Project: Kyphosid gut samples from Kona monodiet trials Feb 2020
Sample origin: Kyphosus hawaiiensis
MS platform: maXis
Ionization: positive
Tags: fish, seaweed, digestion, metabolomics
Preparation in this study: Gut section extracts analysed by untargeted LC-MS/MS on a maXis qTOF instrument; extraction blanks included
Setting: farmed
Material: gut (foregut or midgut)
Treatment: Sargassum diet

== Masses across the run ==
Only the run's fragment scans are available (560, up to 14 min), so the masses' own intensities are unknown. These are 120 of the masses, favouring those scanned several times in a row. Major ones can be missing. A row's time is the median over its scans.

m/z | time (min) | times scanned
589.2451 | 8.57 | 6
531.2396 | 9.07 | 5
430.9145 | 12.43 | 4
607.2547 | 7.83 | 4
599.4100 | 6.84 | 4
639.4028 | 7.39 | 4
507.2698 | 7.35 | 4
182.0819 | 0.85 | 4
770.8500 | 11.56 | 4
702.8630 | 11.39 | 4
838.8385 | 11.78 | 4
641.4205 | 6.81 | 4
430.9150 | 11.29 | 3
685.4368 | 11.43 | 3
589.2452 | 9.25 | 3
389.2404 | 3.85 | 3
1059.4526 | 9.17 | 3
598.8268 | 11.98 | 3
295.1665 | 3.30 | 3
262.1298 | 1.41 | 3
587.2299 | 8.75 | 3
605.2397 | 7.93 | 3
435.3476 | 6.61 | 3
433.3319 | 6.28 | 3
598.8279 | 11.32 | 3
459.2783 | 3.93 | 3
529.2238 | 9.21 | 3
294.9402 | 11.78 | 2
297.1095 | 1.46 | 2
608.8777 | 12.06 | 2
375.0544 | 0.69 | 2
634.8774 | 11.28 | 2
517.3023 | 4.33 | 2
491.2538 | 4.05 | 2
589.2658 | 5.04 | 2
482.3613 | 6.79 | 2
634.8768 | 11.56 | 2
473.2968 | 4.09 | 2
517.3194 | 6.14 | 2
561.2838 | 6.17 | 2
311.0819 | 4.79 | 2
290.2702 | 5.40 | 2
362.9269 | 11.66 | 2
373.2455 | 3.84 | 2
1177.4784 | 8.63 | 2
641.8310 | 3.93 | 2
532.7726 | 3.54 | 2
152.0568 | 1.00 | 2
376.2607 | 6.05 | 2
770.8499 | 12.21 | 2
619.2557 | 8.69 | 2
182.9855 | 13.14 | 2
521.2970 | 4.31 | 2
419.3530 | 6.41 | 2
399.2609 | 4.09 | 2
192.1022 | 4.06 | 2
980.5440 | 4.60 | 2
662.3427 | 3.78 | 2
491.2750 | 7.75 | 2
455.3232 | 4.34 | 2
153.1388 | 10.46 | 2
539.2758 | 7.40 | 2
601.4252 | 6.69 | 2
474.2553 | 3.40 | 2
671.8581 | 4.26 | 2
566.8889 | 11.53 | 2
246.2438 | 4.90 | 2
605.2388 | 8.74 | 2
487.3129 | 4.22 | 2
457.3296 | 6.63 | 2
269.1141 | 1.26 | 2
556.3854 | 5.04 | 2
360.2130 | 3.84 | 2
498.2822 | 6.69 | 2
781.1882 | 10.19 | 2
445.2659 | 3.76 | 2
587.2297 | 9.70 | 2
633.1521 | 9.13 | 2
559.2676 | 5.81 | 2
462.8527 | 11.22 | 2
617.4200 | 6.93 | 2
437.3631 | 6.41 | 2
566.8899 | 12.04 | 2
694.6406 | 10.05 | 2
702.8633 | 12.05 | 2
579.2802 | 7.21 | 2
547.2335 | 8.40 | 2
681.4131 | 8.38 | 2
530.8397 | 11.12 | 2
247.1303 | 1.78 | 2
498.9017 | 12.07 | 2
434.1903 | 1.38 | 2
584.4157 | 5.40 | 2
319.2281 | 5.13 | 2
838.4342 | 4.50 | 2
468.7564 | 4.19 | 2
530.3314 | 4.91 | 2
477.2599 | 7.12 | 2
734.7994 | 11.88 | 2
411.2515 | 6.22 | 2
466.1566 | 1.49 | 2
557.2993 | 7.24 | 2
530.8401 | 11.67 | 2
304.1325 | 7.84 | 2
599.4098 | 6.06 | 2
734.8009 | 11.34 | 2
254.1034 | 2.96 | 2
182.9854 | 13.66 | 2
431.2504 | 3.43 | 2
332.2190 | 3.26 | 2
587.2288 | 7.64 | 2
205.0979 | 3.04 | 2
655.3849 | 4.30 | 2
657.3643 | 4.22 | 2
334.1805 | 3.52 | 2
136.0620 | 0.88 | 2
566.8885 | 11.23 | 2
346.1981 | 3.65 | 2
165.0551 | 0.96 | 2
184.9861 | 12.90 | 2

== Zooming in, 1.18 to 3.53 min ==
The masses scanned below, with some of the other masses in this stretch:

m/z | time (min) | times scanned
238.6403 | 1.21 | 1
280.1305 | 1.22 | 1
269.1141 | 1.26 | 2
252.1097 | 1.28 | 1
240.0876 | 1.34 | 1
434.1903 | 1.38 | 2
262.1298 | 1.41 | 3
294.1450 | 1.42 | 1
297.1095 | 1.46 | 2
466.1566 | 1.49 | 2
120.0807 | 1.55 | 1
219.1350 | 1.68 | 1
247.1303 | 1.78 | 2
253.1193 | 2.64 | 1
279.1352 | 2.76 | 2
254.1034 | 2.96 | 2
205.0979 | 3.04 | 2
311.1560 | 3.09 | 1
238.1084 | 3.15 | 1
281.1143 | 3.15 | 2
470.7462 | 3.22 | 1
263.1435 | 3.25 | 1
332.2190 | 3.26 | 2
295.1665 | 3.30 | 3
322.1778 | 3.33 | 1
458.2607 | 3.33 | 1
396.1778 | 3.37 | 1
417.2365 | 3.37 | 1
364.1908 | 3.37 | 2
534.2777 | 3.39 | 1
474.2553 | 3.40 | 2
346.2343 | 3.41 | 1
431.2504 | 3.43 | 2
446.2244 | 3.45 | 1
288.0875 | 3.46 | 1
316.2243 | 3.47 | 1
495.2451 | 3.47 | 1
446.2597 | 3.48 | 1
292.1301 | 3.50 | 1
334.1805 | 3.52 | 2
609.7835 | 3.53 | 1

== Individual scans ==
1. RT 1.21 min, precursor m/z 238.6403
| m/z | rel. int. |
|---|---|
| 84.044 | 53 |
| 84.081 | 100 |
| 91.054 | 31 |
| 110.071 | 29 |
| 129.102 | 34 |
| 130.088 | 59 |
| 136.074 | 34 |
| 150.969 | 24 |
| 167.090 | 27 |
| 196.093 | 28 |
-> Unassigned.

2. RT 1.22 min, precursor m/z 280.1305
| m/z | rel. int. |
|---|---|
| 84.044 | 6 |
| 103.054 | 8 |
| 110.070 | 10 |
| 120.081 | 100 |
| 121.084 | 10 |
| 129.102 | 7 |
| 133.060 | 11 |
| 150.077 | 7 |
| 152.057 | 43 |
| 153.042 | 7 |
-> [M+H]+ of C13H17N3O4; a weak lead is Phe-Asn, NC(=O)CC(NC(=O)C(N)Cc1ccccc1)C(=O)O or something close to it. Estimated probability 0.67.
Peak formulas, by exact mass:
- 84.044 C4H6NO+
- 103.054 C8H7+
- 120.081 C8H10N+
- 129.102 C6H13N2O+
- 133.060 C4H9N2O3+
- 150.077 C5H12NO4+

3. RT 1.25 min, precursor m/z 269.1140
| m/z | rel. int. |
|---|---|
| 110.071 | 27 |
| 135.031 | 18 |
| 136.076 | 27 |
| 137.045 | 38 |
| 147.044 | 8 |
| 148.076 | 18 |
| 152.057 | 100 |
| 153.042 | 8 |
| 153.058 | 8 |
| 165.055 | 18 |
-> Composition C12H17N2O5+; not identified further. This scan alone may not settle the call.

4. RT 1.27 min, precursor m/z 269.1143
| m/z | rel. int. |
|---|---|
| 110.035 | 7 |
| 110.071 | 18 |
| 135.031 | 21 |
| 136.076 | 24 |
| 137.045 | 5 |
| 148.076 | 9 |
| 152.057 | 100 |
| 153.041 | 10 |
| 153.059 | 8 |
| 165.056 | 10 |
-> [M+H]+ of C12H16N2O5; a weak lead is Ser-Tyr, NC(CO)C(=O)NC(Cc1ccc(O)cc1)C(=O)O or something close to it. Estimated probability 0.53. Likely class: Carboxylic acids and derivatives. This scan alone may not settle the call.
Peak formulas, by exact mass:
- 135.031 C7H5NO2+•
- 136.076 C8H10NO+
- 137.045 C4H9O5+
- 148.076 C9H10NO+
- 152.057 C7H8N2O2+•
- 153.041 C7H7NO3+•

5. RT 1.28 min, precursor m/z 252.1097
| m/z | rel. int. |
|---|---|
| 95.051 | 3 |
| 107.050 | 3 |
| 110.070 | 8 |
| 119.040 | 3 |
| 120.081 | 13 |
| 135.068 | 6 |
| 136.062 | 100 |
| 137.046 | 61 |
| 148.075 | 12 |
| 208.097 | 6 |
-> [M+H]+ of C10H13N5O3; best candidate, uncertain: Deoxyadenosine, Nc1ncnc2c1ncn2C1CC(O)C(CO)O1. Estimated probability 0.58.
Peak formulas, by exact mass:
- 120.081 C8H10N+
- 136.062 C5H6N5+
- 137.046 C5H5N4O+
Chance of each structure for C10H13N5O3 [M+H]+:
- Deoxyadenosine, Nc1ncnc2c1ncn2C1CC(O)C(CO)O1: 58%
- 5'-deoxyadenosine, CC1OC(n2cnc3c(N)ncnc32)C(O)C1O: 4%
- cordycepin, Nc1ncnc2c1ncn2C1OC(CO)CC1O: 4%
- other: 34%

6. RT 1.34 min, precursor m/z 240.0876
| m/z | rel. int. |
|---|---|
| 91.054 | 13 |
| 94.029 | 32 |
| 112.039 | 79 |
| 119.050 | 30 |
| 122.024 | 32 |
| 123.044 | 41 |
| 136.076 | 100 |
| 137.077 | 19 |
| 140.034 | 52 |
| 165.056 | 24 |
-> Best ion formula, uncertain: C11H14NO5+. This spectrum alone may not be enough to confirm it. Estimated probability 0.63.
Peak formulas, by exact mass:
- 91.054 C7H7+
- 94.029 C5H4NO+
- 112.039 C5H6NO2+
- 119.050 C8H7O+
- 122.024 C6H4NO2+
- 123.044 C7H7O2+
- 136.076 C8H10NO+
- 140.034 C6H6NO3+

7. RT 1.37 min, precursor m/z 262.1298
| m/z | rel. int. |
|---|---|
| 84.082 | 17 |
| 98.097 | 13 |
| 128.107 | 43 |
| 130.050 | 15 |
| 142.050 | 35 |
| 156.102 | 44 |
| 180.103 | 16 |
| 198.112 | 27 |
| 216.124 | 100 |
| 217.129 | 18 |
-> C11H20NO6+; most likely C11H19NO6 as [M+H]+. No structure assigned. Estimated probability 0.99. Likely class: Carboxylic acids and derivatives.
Peak formulas, by exact mass:
- 98.097 C6H12N+
- 128.107 C7H14NO+
- 130.050 C5H8NO3+
- 142.050 C6H8NO3+
- 156.102 C8H14NO2+
- 198.112 C10H16NO3+

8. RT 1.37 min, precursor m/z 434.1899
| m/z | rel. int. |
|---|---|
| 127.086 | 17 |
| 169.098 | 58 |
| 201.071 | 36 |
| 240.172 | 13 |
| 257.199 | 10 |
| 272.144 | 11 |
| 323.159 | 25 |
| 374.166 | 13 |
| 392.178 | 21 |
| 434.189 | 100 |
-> C17H32N5O4S2+; most likely C17H31N5O4S2 as [M+H]+. No structure assigned. This scan alone may not settle the call. Estimated probability 0.79.
Peak formulas, by exact mass:
- 127.086 C6H11N2O+
- 169.098 C8H13N2O2+
- 374.166 C15H28N5O2S2+
- 392.178 C15H30N5O3S2+
- 434.189 precursor

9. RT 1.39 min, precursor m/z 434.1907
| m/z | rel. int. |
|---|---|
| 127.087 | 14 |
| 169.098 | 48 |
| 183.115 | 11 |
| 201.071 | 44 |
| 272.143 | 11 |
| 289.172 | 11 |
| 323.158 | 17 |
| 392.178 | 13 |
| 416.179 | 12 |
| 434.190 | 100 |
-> C17H32N5O4S2+; most likely C17H31N5O4S2 as [M+H]+. No structure assigned. This scan alone may not settle the call. Estimated probability 0.80.
Peak formulas, by exact mass:
- 127.087 C6H11N2O+
- 272.143 C12H22N3O2S+
- 392.178 C15H30N5O3S2+
- 416.179 C17H30N5O3S2+
- 434.190 precursor

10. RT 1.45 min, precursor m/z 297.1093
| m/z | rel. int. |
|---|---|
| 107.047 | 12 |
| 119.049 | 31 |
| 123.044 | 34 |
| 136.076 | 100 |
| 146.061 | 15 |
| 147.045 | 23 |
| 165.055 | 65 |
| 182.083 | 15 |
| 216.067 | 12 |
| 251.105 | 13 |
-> Likely Aspartyltyrosine, NC(CC(=O)O)C(=O)NC(Cc1ccc(O)cc1)C(=O)O or a close isomer (C13H16N2O6, [M+H]+). Estimated probability 0.71. Likely class: Carboxylic acids and derivatives.
Peak formulas, by exact mass:
- 119.049 C8H7O+
- 123.044 C7H7O2+
- 136.076 C8H10NO+
- 147.045 C9H7O2+
- 165.055 C9H9O3+
- 182.083 C12H10N2+•

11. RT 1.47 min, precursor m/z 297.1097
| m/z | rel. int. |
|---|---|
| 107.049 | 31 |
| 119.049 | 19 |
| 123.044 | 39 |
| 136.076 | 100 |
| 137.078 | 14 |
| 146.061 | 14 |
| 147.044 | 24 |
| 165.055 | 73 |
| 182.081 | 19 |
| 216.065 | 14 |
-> [M+H]+ of C13H16N2O6; a weak lead is Aspartyltyrosine, NC(CC(=O)O)C(=O)NC(Cc1ccc(O)cc1)C(=O)O or something close to it. Estimated probability 0.70. Likely class: Carboxylic acids and derivatives.
Peak formulas, by exact mass:
- 107.049 C7H7O+
- 119.049 C8H7O+
- 123.044 C7H7O2+
- 136.076 C8H10NO+
- 147.044 C9H7O2+
- 165.055 C9H9O3+
- 182.081 C9H12NO3+
- 216.065 C12H10NO3+

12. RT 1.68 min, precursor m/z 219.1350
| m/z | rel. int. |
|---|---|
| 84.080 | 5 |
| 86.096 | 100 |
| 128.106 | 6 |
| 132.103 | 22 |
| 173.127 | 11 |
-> C9H19N2O4+; most likely C9H18N2O4 as [M+H]+. No structure assigned. Estimated probability 0.99. Likely class: Carboxylic acids and derivatives.
Peak formulas, by exact mass:
- 84.080 C5H10N+
- 86.096 C5H12N+
- 132.103 C6H14NO2+
- 173.127 C8H17N2O2+

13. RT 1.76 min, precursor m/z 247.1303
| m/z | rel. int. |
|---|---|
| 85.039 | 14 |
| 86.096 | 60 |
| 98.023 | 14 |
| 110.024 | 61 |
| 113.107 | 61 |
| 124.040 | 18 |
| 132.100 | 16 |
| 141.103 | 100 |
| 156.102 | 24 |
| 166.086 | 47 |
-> [M+H]+ of C10H18N2O5; a weak lead is aspartylleucine, CC(C)CC(NC(=O)C(N)CC(=O)O)C(=O)O or something close to it. Estimated probability 0.58. Likely class: Carboxylic acids and derivatives.
Peak formulas, by exact mass:
- 85.039 C3H5N2O+
- 86.096 C5H12N+
- 98.023 C4H4NO2+
- 110.024 C5H4NO2+
- 113.107 C6H13N2+
- 124.040 C6H6NO2+
- 141.103 C7H13N2O+
- 156.102 C8H14NO2+
- 166.086 C9H12NO2+

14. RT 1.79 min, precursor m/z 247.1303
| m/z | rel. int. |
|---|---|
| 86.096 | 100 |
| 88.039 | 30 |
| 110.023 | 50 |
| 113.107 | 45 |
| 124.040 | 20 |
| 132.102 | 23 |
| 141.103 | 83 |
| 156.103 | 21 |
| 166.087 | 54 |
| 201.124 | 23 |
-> Tentative: aspartylleucine (C10H18N2O5, [M+H]+), CC(C)CC(NC(=O)C(N)CC(=O)O)C(=O)O, or a close isomer. Belongs to Organic acids and derivatives > Carboxylic acids and derivatives.
Peak formulas, by exact mass:
- 86.096 C5H12N+
- 88.039 C3H6NO2+
- 110.023 C5H4NO2+
- 113.107 C6H13N2+
- 124.040 C6H6NO2+
- 132.102 C6H14NO2+
- 141.103 C7H13N2O+
- 166.087 C9H12NO2+
- 201.124 C9H17N2O3+

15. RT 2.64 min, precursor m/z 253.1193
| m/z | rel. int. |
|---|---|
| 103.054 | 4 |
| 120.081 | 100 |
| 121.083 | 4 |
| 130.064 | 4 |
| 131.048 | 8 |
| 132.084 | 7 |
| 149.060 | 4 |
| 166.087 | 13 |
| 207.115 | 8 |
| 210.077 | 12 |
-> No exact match. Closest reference: Glycyl-L-phenylalanine, NCC(=O)NC(Cc1ccccc1)C(=O)O ([M+H]+ 223.1077), shifted by +30.0106 (+CH2O). Ion C12H17N2O4+, neutral C12H16N2O4. Treat the relationship as a lead only.
Peak formulas, by exact mass:
- 103.054 C8H7+
- 120.081 C8H10N+
- 131.048 C9H7O+
- 149.060 C9H9O2+
- 166.087 C9H12NO2+

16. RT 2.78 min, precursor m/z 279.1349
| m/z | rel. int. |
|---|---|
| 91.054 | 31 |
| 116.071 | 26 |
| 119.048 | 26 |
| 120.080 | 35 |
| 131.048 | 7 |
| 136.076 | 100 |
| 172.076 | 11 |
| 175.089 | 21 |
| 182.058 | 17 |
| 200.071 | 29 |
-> Likely tyrosyl-proline, NC(Cc1ccc(O)cc1)C(=O)N1CCCC1C(=O)O or a close isomer (C14H18N2O4, [M+H]+). Estimated probability 0.89. Likely class: Carboxylic acids and derivatives.
Peak formulas, by exact mass:
- 91.054 C7H7+
- 116.071 C5H10NO2+
- 119.048 C8H7O+
- 120.080 C8H10N+
- 136.076 C8H10NO+
- 172.076 C11H10NO+
- 182.058 C9H10O4+•
- 200.071 C12H10NO2+

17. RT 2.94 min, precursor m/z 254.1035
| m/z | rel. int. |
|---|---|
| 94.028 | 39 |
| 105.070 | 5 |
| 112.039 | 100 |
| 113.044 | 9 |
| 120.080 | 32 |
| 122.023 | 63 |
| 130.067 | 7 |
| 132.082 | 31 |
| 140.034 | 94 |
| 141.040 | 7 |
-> C12H16NO5+; most likely C12H15NO5 as [M+H]+. No structure assigned. Estimated probability 0.91.
Peak formulas, by exact mass:
- 94.028 C5H4NO+
- 105.070 C8H9+
- 112.039 C5H6NO2+
- 120.080 C8H10N+
- 122.023 C6H4NO2+
- 132.082 C9H10N+
- 140.034 C6H6NO3+

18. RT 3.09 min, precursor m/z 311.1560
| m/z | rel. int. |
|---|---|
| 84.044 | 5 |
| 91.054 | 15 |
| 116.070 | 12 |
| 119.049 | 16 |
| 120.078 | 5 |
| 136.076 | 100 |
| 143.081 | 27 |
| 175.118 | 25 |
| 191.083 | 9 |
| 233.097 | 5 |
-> By mass alone: 143.081 C6H11N2O2+, 136.076 C8H10NO+, 116.070 C5H10NO2+, 91.054 C7H7+, 84.044 C4H6NO+. Possible markers: 136.076 (tyrosine immonium).

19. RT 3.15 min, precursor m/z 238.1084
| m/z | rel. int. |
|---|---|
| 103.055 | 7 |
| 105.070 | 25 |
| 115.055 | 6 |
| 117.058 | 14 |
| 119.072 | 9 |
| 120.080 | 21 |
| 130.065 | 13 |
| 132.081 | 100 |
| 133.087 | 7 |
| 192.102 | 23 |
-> [M+H]+ of C12H15NO4; a weak lead is 2-[(2-methoxyacetyl)amino]-3-phenylpropanoic acid, COCC(=O)NC(Cc1ccccc1)C(=O)O or something close to it. Estimated probability 0.51. Likely class: Carboxylic acids and derivatives.
Peak formulas, by exact mass:
- 103.055 C8H7+
- 105.070 C8H9+
- 117.058 C8H7N+•
- 120.080 C8H10N+
- 130.065 C9H8N+
- 132.081 C9H10N+
- 192.102 C11H14NO2+
Chance of each structure for C12H15NO4 [M+H]+:
- 2-[(2-methoxyacetyl)amino]-3-phenylpropanoic acid, COCC(=O)NC(Cc1ccccc1)C(=O)O: 34%
- N-lactoyl-phenylalanine, CC(O)C(=O)NC(Cc1ccccc1)C(=O)O: 5%
- other: 61%

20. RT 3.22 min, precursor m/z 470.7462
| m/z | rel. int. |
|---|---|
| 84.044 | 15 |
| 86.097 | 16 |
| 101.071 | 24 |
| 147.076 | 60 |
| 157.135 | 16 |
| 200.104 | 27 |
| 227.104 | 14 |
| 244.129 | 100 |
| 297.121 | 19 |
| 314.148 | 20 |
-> By mass alone: 147.076 C5H11N2O3+, 101.071 C4H9N2O+, 86.097 C5H12N+, 84.044 C4H6NO+. Possible markers: 86.097 (leucine or isoleucine immonium).

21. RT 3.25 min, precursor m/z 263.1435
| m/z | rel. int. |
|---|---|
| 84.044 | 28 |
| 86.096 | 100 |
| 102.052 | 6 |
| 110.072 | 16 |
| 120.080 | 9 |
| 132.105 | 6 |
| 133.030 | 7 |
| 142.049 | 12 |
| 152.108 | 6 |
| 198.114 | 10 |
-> Best ion formula, uncertain: C11H23N2O3S+. This spectrum alone may not be enough to confirm it. Estimated probability 0.74.
Peak formulas, by exact mass:
- 84.044 C4H6NO+
- 86.096 C5H12N+
- 120.080 C8H10N+
- 142.049 C6H8NO3+
- 152.108 C9H14NO+
Chance of each structure for C11H22N2O3S [M+H]+:
- Leu-met, CSCCC(NC(=O)C(N)CC(C)C)C(=O)O: 11%
- H-Ile-Met-OH, CCC(C)C(N)C(=O)NC(CCSC)C(=O)O: 4%
- other: 85%

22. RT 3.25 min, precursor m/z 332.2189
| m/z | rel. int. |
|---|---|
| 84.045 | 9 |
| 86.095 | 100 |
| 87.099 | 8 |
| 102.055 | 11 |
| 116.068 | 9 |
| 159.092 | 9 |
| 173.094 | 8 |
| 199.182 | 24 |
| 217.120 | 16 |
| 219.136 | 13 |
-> C15H30N3O5+; most likely C15H29N3O5 as [M+H]+. No structure assigned. This scan alone may not settle the call. Estimated probability 0.93.
Peak formulas, by exact mass:
- 84.045 C4H6NO+
- 86.095 C5H12N+
- 102.055 C4H8NO2+
- 159.092 C10H11N2+
- 219.136 C12H17N3O+•

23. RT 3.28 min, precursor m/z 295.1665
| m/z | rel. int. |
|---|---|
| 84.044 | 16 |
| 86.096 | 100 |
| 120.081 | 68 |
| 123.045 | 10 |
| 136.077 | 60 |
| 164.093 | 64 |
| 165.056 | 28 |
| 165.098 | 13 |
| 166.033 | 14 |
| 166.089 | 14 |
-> Best ion formula, uncertain: C15H23N2O4+. This scan alone may not settle the call. Estimated probability 0.76.
Peak formulas, by exact mass:
- 84.044 C4H6NO+
- 86.096 C5H12N+
- 120.081 C8H10N+
- 136.077 C8H10NO+
- 164.093 C9H12N2O+•

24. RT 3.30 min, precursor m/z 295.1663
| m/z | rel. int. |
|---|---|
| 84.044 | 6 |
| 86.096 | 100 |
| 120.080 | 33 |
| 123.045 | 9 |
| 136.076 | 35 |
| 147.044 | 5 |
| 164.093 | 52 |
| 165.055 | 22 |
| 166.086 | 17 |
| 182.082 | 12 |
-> [M+H]+ of C15H22N2O4; a weak lead is H-Leu-Tyr-OH, CC(C)CC(N)C(=O)NC(Cc1ccc(O)cc1)C(=O)O or something close to it. Estimated probability 0.54. Likely class: Carboxylic acids and derivatives.
Peak formulas, by exact mass:
- 84.044 C4H6NO+
- 86.096 C5H12N+
- 120.080 C8H10N+
- 123.045 C7H7O2+
- 136.076 C8H10NO+
- 147.044 C9H7O2+
- 164.093 C9H12N2O+•
- 165.055 C9H9O3+
- 166.086 C9H12NO2+
- 182.082 C9H12NO3+

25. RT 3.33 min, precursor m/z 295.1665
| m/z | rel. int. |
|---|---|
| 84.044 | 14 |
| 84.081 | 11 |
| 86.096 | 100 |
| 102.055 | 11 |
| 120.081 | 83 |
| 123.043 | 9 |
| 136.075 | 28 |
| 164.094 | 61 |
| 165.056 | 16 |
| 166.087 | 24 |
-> [M+H]+ of C15H22N2O4; a weak lead is H-Leu-Tyr-OH, CC(C)CC(N)C(=O)NC(Cc1ccc(O)cc1)C(=O)O or something close to it. Estimated probability 0.52. Likely class: Carboxylic acids and derivatives.
Peak formulas, by exact mass:
- 84.044 C4H6NO+
- 84.081 C5H10N+
- 86.096 C5H12N+
- 102.055 C4H8NO2+
- 120.081 C8H10N+
- 123.043 C7H7O2+
- 136.075 C8H10NO+
- 164.094 C9H12N2O+•
- 166.087 C9H12NO2+

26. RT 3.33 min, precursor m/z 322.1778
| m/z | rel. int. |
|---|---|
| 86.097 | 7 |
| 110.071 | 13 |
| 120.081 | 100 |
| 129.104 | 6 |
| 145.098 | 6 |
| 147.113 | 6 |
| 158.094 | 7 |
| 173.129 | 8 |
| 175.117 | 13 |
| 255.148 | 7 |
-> C16H24N3O4+; most likely C16H23N3O4 as [M+H]+. No structure assigned. Estimated probability 0.93.
Peak formulas, by exact mass:
- 86.097 C5H12N+
- 110.071 C5H8N3+
- 120.081 C8H10N+
- 145.098 C6H13N2O2+
- 147.113 C6H15N2O2+
- 173.129 C8H17N2O2+
Chance of each structure for C16H23N3O4 [M+H]+:
- Gly-Phe-Val, CC(C)C(NC(=O)C(Cc1ccccc1)NC(=O)CN)C(=O)O: 10%
- other: 90%

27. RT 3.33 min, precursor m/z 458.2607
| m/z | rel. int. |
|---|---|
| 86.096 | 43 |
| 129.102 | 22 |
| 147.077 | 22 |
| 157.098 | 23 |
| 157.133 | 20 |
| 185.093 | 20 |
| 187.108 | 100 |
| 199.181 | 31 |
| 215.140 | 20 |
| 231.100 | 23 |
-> C20H36N5O7+; most likely C20H35N5O7 as [M+H]+. No structure assigned. Estimated probability 0.81. Likely class: Polypeptides. This scan alone may not settle the call.
Peak formulas, by exact mass:
- 86.096 C5H12N+
- 129.102 C6H13N2O+
- 147.077 C5H11N2O3+
- 157.098 C7H13N2O2+
- 157.133 C8H17N2O+
- 187.108 C8H15N2O3+
- 199.181 C11H23N2O+
- 231.100 C12H13N3O2+•
Chance of each structure for C20H35N5O7 [M+H]+:
- CC(C)CC(NC(=O)C(C)N)C(=O)NC(C)C(=O)N1CCCC1C(=O)NC(CO)C(=O)O (in silico): 8%
- CCC(C)C(NC(=O)C(C)N)C(=O)NC(C)C(=O)N1CCCC1C(=O)NC(CO)C(=O)O (in silico): 3%
- other: 89%

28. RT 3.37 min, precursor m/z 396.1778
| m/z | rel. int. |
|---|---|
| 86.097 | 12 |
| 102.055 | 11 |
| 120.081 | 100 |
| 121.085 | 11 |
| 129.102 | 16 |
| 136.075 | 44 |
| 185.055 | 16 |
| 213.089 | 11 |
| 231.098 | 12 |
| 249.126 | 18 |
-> C18H26N3O7+; most likely C18H25N3O7 as [M+H]+. No structure assigned. Estimated probability 0.97.
Peak formulas, by exact mass:
- 86.097 C5H12N+
- 102.055 C4H8NO2+
- 120.081 C8H10N+
- 129.102 C6H13N2O+
- 136.075 C8H10NO+
- 185.055 C7H9N2O4+
- 213.089 C12H11N3O+•
- 231.098 C9H15N2O5+
- 249.126 C16H15N3+•
Chance of each structure for C18H25N3O7 [M+H]+:
- Phe-Glu-Thr, CC(O)C(NC(=O)C(CCC(=O)O)NC(=O)C(N)Cc1ccccc1)C(=O)O: 6%
- Glu-Phe-Thr, CC(O)C(NC(=O)C(Cc1ccccc1)NC(=O)C(N)CCC(=O)O)C(=O)O: 5%
- other: 89%

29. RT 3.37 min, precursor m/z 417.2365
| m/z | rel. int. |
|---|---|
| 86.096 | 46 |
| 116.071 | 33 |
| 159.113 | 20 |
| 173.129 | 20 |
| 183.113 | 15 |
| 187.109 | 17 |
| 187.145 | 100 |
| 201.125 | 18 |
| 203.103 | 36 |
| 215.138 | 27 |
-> C18H33N4O7+; most likely C18H32N4O7 as [M+H]+. No structure assigned. This scan alone may not settle the call. Estimated probability 0.78.
Peak formulas, by exact mass:
- 86.096 C5H12N+
- 116.071 C5H10NO2+
- 159.113 C7H15N2O2+
- 173.129 C8H17N2O2+
- 183.113 C9H15N2O2+
- 187.145 C9H19N2O2+
- 203.103 C8H15N2O4+
- 215.138 C10H19N2O3+

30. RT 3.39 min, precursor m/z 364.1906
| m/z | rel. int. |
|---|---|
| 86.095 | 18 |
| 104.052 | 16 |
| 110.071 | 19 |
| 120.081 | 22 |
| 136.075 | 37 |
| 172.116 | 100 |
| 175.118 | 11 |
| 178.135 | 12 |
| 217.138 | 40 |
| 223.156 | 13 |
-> By mass alone: 120.081 C8H10N+. Possible markers: 120.081 (phenylalanine immonium).

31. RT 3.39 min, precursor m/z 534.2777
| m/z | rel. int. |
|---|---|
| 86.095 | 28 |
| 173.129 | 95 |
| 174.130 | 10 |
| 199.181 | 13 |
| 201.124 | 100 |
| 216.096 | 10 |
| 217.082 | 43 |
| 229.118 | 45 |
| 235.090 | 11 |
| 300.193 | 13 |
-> Best ion formula, uncertain: C22H40N5O10+. Estimated probability 0.53.
Peak formulas, by exact mass:
- 173.129 C8H17N2O2+
- 199.181 C11H23N2O+
- 201.124 C9H17N2O3+
- 217.082 C8H13N2O5+
- 229.118 C10H17N2O4+
- 300.193 C14H26N3O4+
Chance of each structure for C22H39N5O10 [M+H]+:
- CC(C)C(NC(=O)C(CO)NC(=O)C(NC(=O)C(NC(=O)C(N)CCC(=O)O)C(C)C)C(C)O)C(=O)O: 16%
- CC(C)CC(N)C(=O)NC(C(=O)NC(CCC(=O)O)C(=O)NC(CO)C(=O)NC(CO)C(=O)O)C(C)C: 5%
- other: 79%

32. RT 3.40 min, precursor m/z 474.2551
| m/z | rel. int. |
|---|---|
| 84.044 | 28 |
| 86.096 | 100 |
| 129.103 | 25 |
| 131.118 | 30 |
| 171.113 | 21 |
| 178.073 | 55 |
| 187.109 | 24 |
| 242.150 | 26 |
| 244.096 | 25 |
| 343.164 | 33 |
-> C20H36N5O8+; most likely C20H35N5O8 as [M+H]+. No structure assigned. This scan alone may not settle the call. Estimated probability 0.86.
Peak formulas, by exact mass:
- 84.044 C4H6NO+
- 86.096 C5H12N+
- 129.103 C6H13N2O+
- 131.118 C6H15N2O+
- 171.113 C8H15N2O2+
- 178.073 C7H8N5O+
- 242.150 C11H20N3O3+
- 244.096 C14H14NO3+
- 343.164 C19H23N2O4+

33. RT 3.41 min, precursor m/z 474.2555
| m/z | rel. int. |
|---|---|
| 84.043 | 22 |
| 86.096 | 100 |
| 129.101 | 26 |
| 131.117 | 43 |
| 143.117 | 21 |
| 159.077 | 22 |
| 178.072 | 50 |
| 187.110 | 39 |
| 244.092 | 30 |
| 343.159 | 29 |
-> C20H36N5O8+; most likely C20H35N5O8 as [M+H]+. No structure assigned. This scan alone may not settle the call. Estimated probability 0.85.
Peak formulas, by exact mass:
- 86.096 C5H12N+
- 131.117 C6H15N2O+
- 143.117 C7H15N2O+
- 159.077 C6H11N2O3+
- 178.072 C7H8N5O+
- 187.110 C11H13N3+•
- 244.092 C9H14N3O5+

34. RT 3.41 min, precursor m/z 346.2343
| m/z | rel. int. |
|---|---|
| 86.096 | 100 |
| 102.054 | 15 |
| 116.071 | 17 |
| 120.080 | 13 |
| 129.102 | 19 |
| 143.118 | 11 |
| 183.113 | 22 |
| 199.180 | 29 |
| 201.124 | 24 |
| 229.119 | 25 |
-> C16H32N3O5+; most likely C16H31N3O5 as [M+H]+. No structure assigned. Estimated probability 0.95.
Peak formulas, by exact mass:
- 86.096 C5H12N+
- 102.054 C4H8NO2+
- 116.071 C5H10NO2+
- 129.102 C6H13N2O+
- 143.118 C7H15N2O+
- 183.113 C9H15N2O2+
- 199.180 C11H23N2O+
- 201.124 C9H17N2O3+
- 229.119 C10H17N2O4+

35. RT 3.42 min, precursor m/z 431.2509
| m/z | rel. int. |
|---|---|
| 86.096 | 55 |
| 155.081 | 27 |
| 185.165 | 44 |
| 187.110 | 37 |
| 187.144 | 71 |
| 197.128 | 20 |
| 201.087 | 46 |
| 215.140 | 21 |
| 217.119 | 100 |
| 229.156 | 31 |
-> C19H35N4O7+; most likely C19H34N4O7 as [M+H]+. No structure assigned. This scan alone may not settle the call. Estimated probability 0.89.
Peak formulas, by exact mass:
- 86.096 C5H12N+
- 155.081 C7H11N2O2+
- 185.165 C10H21N2O+
- 187.110 C11H13N3+•
- 187.144 C9H19N2O2+
- 197.128 C10H17N2O2+
- 201.087 C8H13N2O4+
- 215.140 C10H19N2O3+
- 217.119 C9H17N2O4+
- 229.156 C11H21N2O3+

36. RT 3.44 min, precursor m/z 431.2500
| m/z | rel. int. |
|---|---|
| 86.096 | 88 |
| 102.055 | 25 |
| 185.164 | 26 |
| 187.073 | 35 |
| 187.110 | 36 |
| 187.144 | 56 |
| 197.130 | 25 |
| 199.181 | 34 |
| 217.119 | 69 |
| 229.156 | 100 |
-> C19H35N4O7+; most likely C19H34N4O7 as [M+H]+. No structure assigned. This scan alone may not settle the call. Estimated probability 0.83.
Peak formulas, by exact mass:
- 86.096 C5H12N+
- 102.055 C4H8NO2+
- 185.164 C10H21N2O+
- 187.073 C10H9N3O+•
- 187.110 C11H13N3+•
- 187.144 C9H19N2O2+
- 199.181 C11H23N2O+
- 217.119 C9H17N2O4+
- 229.156 C11H21N2O3+

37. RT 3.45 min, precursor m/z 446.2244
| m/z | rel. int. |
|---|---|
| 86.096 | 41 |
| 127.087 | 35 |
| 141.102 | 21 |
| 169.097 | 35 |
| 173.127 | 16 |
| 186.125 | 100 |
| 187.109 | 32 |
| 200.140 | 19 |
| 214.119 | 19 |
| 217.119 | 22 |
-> C18H32N5O8+; most likely C18H31N5O8 as [M+H]+. No structure assigned. This scan alone may not settle the call. Estimated probability 0.83.
Peak formulas, by exact mass:
- 86.096 C5H12N+
- 127.087 C6H11N2O+
- 141.102 C7H13N2O+
- 169.097 C8H13N2O2+
- 214.119 C9H16N3O3+
- 217.119 C9H17N2O4+

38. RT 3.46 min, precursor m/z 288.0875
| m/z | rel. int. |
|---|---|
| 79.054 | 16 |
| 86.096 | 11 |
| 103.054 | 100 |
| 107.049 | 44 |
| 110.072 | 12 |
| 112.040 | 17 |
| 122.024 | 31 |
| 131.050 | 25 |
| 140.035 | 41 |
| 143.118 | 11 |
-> C15H14NO5+; most likely C15H13NO5 as [M+H]+. No structure assigned. Estimated probability 0.98.
Peak formulas, by exact mass:
- 79.054 C6H7+
- 103.054 C8H7+
- 107.049 C7H7O+
- 112.040 C5H6NO2+
- 122.024 C6H4NO2+
- 131.050 C9H7O+
- 140.035 C6H6NO3+
Chance of each structure for C15H13NO5 [M+H]+:
- O=C(OC(Cc1ccccc1)C(=O)O)c1cccnc1O (in silico): 16%
- O=C(O)c1ccc(=O)n(C(Cc2ccccc2)C(=O)O)c1: 7%
- other: 77%

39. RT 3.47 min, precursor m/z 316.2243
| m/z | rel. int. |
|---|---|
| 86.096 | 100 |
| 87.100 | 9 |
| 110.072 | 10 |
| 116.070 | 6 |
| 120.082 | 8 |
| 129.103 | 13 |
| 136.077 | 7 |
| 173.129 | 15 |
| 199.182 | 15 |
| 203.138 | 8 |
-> C15H30N3O4+; most likely C15H29N3O4 as [M+H]+. No structure assigned. Estimated probability 0.94.
Peak formulas, by exact mass:
- 86.096 C5H12N+
- 110.072 C5H8N3+
- 116.070 C5H10NO2+
- 173.129 C8H17N2O2+
Chance of each structure for C15H29N3O4 [M+H]+:
- Leu-Leu-Ala, CC(C)CC(N)C(=O)NC(CC(C)C)C(=O)NC(C)C(=O)O: 13%
- Leu-Ile-Ala, CCC(C)C(NC(=O)C(N)CC(C)C)C(=O)NC(C)C(=O)O: 6%
- Ile-Leu-Ala, CCC(C)C(N)C(=O)NC(CC(C)C)C(=O)NC(C)C(=O)O: 5%
- Ile-Ile-Ala, CCC(C)C(N)C(=O)NC(C(=O)NC(C)C(=O)O)C(C)CC: 4%
- other: 72%

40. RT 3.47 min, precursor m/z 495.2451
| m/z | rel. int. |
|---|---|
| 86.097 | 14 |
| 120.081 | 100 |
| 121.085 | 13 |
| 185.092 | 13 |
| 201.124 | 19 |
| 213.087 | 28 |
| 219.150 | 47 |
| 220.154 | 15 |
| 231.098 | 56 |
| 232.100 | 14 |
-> C23H35N4O8+; most likely C23H34N4O8 as [M+H]+. No structure assigned. Estimated probability 0.96.
Peak formulas, by exact mass:
- 86.097 C5H12N+
- 120.081 C8H10N+
- 185.092 C8H13N2O3+
- 213.087 C9H13N2O4+
- 219.150 C13H19N2O+
- 231.098 C9H15N2O5+
Chance of each structure for C23H34N4O8 [M+H]+:
- CC(C)C(NC(=O)C(N)Cc1ccccc1)C(=O)NC(CCC(=O)O)C(=O)NC(C(=O)O)C(C)O (in silico): 17%
- other: 83%

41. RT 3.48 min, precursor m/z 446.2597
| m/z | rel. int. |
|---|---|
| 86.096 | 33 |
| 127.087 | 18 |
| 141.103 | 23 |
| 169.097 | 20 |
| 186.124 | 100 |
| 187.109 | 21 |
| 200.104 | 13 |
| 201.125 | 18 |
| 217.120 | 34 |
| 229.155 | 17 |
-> Best ion formula, uncertain: C19H36N5O7+. This scan alone may not settle the call. Estimated probability 0.58.
Peak formulas, by exact mass:
- 86.096 C5H12N+
- 127.087 C6H11N2O+
- 141.103 C7H13N2O+
- 169.097 C8H13N2O2+
- 186.124 C8H16N3O2+
- 201.125 C12H15N3+•
- 217.120 C12H15N3O+•
- 229.155 C11H21N2O3+

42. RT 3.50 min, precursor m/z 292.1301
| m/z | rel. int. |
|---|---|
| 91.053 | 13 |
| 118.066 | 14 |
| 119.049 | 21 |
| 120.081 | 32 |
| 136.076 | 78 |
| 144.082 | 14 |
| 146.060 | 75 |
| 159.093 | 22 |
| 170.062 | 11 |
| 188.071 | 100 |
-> Composition C14H18N3O4+; not identified further. Estimated probability 0.99. Likely class: Carboxylic acids and derivatives.
Peak formulas, by exact mass:
- 91.053 C7H7+
- 119.049 C8H7O+
- 120.081 C8H10N+
- 136.076 C8H10NO+
- 146.060 C9H8NO+
- 188.071 C11H10NO2+

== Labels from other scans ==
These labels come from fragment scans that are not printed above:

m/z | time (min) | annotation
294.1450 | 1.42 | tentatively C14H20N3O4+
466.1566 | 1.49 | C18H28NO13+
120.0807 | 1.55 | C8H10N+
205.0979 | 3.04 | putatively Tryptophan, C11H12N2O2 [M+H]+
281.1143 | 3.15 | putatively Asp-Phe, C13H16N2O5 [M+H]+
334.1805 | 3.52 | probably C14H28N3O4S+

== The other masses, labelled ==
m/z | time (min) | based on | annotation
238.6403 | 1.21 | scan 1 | no label
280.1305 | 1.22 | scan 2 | tentatively Phe-Asn or an isomer, C13H17N3O4 [M+H]+
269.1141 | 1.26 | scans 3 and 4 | tentatively Ser-Tyr or an isomer, C12H16N2O5 [M+H]+
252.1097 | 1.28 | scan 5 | tentatively Deoxyadenosine, C10H13N5O3 [M+H]+
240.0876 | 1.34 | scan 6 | tentatively C11H14NO5+
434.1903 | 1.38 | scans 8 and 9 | probably C17H31N5O4S2 [M+H]+
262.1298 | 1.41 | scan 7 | probably C11H19NO6 [M+H]+
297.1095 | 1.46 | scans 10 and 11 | likely Aspartyltyrosine or an isomer, C13H16N2O6 [M+H]+
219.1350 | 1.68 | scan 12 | probably C9H18N2O4 [M+H]+
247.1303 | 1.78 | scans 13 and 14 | tentatively aspartylleucine or an isomer, C10H18N2O5 [M+H]+
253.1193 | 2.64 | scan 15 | probably C12H16N2O4 [M+H]+
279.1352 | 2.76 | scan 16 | likely tyrosyl-proline or an isomer, C14H18N2O4 [M+H]+
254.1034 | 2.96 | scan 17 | probably C12H15NO5 [M+H]+
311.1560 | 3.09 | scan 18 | no label
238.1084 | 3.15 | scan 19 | tentatively 2-[(2-methoxyacetyl)amino]-3-phenylpropanoic acid or an isomer, C12H15NO4 [M+H]+
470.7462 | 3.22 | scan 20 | no label
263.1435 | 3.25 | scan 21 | tentatively C11H23N2O3S+
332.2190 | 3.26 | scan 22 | probably C15H29N3O5 [M+H]+
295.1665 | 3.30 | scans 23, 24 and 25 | tentatively H-Leu-Tyr-OH or an isomer, C15H22N2O4 [M+H]+
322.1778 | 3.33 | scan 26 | probably C16H23N3O4 [M+H]+
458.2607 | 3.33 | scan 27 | probably C20H35N5O7 [M+H]+
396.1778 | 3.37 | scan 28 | probably C18H25N3O7 [M+H]+
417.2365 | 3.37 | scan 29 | probably C18H32N4O7 [M+H]+
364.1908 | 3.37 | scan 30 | no label
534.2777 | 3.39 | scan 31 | tentatively C22H40N5O10+
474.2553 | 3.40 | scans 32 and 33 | probably C20H35N5O8 [M+H]+
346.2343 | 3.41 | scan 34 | probably C16H31N3O5 [M+H]+
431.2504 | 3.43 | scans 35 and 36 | probably C19H34N4O7 [M+H]+
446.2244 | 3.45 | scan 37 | probably C18H31N5O8 [M+H]+
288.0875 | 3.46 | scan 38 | probably C15H13NO5 [M+H]+
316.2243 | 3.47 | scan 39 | probably C15H29N3O4 [M+H]+
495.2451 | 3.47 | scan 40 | probably C23H34N4O8 [M+H]+
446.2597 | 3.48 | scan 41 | tentatively C19H36N5O7+
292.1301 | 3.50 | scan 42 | C14H18N3O4+
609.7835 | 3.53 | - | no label